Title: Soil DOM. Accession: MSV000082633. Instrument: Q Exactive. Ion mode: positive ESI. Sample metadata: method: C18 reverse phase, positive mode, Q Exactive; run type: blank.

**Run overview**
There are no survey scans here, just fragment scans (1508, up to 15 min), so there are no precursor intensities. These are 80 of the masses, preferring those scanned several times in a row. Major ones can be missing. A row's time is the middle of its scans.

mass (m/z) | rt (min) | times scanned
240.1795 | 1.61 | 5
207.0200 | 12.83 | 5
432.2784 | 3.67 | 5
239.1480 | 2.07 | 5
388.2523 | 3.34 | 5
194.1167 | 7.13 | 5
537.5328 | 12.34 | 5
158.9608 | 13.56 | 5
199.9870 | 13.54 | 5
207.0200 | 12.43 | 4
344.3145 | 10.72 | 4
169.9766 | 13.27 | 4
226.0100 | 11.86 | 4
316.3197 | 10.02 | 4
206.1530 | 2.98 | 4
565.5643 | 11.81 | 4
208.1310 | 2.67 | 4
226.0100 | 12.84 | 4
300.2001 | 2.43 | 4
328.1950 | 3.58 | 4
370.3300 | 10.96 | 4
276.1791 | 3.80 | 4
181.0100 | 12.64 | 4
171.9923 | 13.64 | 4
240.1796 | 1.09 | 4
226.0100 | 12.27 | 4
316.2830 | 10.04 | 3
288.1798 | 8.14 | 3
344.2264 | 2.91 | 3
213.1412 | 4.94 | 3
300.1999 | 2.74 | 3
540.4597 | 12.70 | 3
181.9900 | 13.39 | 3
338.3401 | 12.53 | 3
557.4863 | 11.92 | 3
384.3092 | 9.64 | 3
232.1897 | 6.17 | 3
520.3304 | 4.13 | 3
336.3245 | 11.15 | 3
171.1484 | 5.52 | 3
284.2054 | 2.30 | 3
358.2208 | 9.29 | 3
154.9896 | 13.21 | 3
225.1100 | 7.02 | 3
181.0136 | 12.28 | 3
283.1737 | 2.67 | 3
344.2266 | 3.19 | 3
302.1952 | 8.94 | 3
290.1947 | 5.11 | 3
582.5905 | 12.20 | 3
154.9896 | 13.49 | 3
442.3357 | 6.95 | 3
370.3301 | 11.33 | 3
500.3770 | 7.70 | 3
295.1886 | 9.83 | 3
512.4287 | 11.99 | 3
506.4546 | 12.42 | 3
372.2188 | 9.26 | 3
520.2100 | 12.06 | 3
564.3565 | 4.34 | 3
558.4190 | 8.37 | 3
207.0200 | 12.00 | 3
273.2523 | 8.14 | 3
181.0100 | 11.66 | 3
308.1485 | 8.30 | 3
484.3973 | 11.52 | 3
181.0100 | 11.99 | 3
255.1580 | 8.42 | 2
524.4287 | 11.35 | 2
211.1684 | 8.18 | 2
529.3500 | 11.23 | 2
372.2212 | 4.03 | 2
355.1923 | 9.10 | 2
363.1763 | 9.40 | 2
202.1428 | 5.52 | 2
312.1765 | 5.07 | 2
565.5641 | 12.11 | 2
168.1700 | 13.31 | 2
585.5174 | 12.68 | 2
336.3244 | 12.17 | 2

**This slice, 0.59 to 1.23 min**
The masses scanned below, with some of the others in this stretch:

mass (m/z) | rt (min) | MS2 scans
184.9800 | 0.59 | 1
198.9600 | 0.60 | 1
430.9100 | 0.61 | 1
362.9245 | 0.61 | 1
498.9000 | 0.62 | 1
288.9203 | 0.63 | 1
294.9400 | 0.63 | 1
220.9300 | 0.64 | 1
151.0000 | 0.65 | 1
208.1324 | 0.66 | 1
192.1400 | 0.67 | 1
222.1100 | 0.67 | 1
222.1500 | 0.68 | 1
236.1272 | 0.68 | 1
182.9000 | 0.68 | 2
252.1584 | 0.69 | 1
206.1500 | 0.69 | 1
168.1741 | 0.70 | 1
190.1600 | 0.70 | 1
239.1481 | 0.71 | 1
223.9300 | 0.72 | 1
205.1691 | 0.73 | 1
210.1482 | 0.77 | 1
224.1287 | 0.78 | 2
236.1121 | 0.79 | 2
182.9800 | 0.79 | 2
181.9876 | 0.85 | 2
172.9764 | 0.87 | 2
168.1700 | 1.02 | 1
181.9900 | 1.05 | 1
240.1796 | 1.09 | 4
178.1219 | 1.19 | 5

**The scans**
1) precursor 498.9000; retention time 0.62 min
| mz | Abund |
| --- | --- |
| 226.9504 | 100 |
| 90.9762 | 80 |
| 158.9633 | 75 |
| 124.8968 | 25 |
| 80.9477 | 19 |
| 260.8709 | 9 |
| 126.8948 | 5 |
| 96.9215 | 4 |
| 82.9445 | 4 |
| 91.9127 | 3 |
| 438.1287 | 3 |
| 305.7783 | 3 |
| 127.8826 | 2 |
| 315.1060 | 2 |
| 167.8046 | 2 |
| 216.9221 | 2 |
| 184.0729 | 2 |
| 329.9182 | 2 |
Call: Likely salt cluster ion. Estimated probability 0.96.

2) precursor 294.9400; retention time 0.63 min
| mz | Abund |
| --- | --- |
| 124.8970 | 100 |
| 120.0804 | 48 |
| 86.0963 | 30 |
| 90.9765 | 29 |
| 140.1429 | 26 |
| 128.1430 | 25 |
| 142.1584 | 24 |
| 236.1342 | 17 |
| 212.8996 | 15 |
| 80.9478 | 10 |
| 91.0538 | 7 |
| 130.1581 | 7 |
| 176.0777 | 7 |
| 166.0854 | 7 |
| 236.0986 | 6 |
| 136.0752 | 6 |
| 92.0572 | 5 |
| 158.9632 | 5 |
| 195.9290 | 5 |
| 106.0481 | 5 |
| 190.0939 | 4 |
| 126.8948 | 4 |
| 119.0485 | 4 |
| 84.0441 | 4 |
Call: Fragments with one fitting formula: 91.0538 C7H7+, 86.0963 C5H12N+. No confident formula. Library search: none.

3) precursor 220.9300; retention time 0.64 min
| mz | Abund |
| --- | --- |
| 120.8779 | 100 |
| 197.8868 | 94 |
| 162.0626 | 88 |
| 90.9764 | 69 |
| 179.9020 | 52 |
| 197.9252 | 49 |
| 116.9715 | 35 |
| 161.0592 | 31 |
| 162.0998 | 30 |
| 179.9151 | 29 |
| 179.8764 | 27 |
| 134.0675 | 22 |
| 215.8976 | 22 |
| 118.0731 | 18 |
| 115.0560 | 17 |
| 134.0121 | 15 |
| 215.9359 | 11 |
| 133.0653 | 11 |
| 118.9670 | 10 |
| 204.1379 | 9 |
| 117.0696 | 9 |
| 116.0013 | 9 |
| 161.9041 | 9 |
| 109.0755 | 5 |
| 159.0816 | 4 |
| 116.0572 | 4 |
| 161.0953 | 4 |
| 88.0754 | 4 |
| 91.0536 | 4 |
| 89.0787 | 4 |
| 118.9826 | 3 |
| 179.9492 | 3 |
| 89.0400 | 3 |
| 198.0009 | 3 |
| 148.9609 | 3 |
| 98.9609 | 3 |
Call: Likely inorganic or metal-containing ion. This scan alone may not settle the call. Estimated probability 0.78.

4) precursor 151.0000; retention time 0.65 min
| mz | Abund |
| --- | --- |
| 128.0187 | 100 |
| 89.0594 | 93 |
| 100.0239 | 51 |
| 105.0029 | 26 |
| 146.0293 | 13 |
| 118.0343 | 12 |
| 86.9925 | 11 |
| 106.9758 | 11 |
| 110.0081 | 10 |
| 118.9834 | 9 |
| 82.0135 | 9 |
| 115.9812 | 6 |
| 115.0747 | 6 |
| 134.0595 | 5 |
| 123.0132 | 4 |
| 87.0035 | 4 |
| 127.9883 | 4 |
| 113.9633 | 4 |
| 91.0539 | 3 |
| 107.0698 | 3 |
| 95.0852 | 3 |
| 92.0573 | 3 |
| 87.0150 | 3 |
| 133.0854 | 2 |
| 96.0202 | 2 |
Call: No confident formula. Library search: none.

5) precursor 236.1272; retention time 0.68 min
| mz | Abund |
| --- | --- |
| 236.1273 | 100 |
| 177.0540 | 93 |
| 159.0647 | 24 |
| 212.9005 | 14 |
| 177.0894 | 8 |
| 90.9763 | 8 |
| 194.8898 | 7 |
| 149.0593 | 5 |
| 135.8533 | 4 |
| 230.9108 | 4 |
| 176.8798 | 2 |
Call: Precursor loses C3H9N to 177.0540. Ion formula C13H18NO3+; adduct and structure open. This scan alone may not settle the call. Estimated probability 0.94.

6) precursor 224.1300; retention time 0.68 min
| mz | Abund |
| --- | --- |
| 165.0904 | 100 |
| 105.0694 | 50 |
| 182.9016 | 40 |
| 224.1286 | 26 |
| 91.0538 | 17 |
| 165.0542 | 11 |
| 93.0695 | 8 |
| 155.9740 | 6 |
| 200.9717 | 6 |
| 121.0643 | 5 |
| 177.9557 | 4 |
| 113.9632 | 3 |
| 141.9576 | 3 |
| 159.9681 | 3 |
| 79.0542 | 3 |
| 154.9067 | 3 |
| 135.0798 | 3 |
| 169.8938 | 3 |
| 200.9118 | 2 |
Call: No confident formula. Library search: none.

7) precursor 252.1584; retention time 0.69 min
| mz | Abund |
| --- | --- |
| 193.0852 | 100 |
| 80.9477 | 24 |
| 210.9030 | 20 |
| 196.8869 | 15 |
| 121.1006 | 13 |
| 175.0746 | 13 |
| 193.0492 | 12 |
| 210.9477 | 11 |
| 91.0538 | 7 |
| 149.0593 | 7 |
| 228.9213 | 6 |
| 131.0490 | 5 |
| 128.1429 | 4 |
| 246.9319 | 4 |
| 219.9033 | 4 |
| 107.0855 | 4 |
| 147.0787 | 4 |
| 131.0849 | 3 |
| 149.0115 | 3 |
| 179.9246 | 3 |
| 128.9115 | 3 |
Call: Precursor loses C3H9N to 193.0852. Fragments with one fitting formula: 121.1006 C9H13+, 91.0538 C7H7+. Formula candidates: C14H22NO3+, score 0.34. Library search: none.

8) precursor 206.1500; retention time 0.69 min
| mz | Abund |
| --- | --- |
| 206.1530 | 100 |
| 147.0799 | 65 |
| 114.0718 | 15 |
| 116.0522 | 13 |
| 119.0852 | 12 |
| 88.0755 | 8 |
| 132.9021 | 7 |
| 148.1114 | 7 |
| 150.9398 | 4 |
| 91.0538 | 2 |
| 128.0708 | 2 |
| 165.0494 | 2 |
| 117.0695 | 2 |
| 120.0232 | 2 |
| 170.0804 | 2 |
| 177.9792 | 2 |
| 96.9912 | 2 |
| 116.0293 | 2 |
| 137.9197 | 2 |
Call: Fragments with one fitting formula: 148.1114 C10H14N+, 88.0755 C4H10NO+. No confident formula. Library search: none.

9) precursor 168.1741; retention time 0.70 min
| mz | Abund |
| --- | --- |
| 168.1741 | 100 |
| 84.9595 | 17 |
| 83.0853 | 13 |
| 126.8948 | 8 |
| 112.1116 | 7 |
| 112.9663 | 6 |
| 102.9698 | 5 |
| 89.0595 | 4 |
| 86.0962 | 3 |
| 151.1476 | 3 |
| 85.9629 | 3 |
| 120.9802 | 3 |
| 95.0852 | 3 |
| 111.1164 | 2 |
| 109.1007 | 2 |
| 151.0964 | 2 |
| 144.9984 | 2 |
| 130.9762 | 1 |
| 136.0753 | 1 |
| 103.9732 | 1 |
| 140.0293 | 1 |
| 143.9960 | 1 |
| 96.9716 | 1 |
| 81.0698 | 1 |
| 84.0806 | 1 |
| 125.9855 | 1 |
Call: Precursor loses NH3 to 151.1476, C4H8 to 112.1116, C3H9N to 109.1007. Ion formula probably C11H22N+. This spectrum alone may not be enough to confirm it.

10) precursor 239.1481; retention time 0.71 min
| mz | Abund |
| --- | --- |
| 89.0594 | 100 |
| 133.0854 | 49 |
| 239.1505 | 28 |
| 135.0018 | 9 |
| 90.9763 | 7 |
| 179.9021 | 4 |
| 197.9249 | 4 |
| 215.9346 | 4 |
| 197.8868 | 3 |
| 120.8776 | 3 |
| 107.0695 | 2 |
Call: Fragment formulas: 133.0854 C6H13O3+, 89.0594 C4H9O2+. [M+H]+ of C10H22O6, probably pentaethylene glycol, OCCOCCOCCOCCOCCO. Estimated probability 0.87.
Chance of each structure for C10H22O6 [M+H]+:
  pentaethylene glycol, OCCOCCOCCOCCOCCO, p=87%
  something else, p=13%

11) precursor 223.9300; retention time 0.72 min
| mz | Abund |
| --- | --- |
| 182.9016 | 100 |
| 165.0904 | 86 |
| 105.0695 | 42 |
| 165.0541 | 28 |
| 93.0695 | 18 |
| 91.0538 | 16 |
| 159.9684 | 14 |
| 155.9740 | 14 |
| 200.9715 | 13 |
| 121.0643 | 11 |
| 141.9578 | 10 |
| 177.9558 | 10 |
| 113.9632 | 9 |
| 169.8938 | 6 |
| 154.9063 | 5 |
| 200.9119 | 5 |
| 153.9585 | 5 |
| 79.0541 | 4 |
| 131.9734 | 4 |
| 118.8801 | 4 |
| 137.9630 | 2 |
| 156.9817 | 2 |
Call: Likely inorganic or metal-containing ion. This scan alone may not settle the call. Estimated probability 0.78.

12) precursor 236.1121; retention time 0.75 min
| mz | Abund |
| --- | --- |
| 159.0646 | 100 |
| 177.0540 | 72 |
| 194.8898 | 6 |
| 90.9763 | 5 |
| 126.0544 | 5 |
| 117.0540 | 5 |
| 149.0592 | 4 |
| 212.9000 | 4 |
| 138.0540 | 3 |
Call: Fragment formulas: 159.0646 C7H11O4+, 117.0540 C5H9O3+. [M+NH4]+ of C9H14O6, probably triacetin, CC(=O)OCC(COC(C)=O)OC(C)=O. Estimated probability 0.81.
Chance of each structure for C9H14O6 [M+NH4]+:
  triacetin, CC(=O)OCC(COC(C)=O)OC(C)=O, p=81%
  1,1-diacetyloxypropan-2-yl acetate, CC(=O)OC(C)C(OC(C)=O)OC(C)=O, p=7%
  something else, p=12%

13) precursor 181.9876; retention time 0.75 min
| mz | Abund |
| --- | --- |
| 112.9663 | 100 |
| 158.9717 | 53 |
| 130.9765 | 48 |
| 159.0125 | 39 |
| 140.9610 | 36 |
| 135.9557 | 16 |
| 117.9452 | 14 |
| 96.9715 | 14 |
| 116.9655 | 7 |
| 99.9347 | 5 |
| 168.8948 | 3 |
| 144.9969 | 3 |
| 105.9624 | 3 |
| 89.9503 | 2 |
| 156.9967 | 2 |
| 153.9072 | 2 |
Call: Likely inorganic or metal-containing ion. Estimated probability 0.80.

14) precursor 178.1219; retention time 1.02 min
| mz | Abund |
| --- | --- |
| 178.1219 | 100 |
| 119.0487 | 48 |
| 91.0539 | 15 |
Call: Precursor loses C3H9N to 119.0487. Fragment formulas: 119.0487 C8H7O+, 91.0539 C7H7+. Ion formula C11H16NO+; adduct and structure open. Estimated probability 1.00.
Chance of each structure for C11H16NO [M]+:
  trimethyl(phenacyl)azanium, C[N+](C)(C)CC(=O)c1ccccc1, p=28%
  (2-formylphenyl)methyl-trimethylazanium, C[N+](C)(C)Cc1ccccc1C=O, p=18%
  [(E)-2-(4-hydroxyphenyl)ethenyl]-trimethylazanium, C[N+](C)(C)C=Cc1ccc(O)cc1, p=13%
  trimethyl-(4-methylbenzoyl)azanium, Cc1ccc(C(=O)[N+](C)(C)C)cc1, p=5%
  something else, p=36%

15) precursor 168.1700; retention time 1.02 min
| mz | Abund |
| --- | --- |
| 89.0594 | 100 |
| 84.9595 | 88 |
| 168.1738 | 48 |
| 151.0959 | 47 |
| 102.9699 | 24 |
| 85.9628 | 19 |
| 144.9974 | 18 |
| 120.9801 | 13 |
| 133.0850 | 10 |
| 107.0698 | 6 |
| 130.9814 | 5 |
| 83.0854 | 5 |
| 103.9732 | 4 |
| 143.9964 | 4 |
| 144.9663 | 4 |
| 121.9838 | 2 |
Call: No confident formula. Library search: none.

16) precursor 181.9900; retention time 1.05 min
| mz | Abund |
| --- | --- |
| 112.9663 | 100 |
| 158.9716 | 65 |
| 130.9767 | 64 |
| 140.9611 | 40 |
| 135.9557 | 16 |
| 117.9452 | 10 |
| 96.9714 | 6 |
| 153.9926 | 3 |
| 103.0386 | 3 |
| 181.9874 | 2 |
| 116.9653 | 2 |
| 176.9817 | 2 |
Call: Likely inorganic or metal-containing ion. Estimated probability 0.80.

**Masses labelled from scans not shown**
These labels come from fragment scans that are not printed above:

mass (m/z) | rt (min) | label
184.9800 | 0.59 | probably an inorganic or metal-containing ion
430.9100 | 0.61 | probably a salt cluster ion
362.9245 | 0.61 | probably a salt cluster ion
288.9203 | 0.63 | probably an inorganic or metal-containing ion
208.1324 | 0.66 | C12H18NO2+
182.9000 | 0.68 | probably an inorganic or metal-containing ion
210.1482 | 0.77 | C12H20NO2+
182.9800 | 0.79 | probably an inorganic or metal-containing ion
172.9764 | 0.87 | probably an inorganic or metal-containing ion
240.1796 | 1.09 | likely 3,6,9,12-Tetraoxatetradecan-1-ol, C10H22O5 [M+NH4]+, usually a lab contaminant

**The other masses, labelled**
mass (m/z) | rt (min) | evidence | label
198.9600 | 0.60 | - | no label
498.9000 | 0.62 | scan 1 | probably a salt cluster ion
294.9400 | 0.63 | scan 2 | no label
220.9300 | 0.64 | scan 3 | probably an inorganic or metal-containing ion
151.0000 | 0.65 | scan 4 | no label
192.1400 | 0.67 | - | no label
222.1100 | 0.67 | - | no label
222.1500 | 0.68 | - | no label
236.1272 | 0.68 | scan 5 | probably C13H18NO3+
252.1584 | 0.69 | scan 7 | no label
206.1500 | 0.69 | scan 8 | no label
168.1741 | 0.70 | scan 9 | tentatively C11H22N+
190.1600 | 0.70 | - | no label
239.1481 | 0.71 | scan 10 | likely pentaethylene glycol, C10H22O6 [M+H]+, usually a lab contaminant
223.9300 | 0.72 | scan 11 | probably an inorganic or metal-containing ion
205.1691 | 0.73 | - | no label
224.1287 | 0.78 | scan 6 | no label
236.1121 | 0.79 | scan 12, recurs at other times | likely triacetin, C9H14O6 [M+NH4]+ (perhaps background, or a peak's tail)
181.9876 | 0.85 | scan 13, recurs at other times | probably an inorganic or metal-containing ion (perhaps background, or a peak's tail)
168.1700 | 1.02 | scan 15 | no label
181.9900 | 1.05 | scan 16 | probably an inorganic or metal-containing ion
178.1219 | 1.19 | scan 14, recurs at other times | C11H16NO+ (perhaps background, or a peak's tail)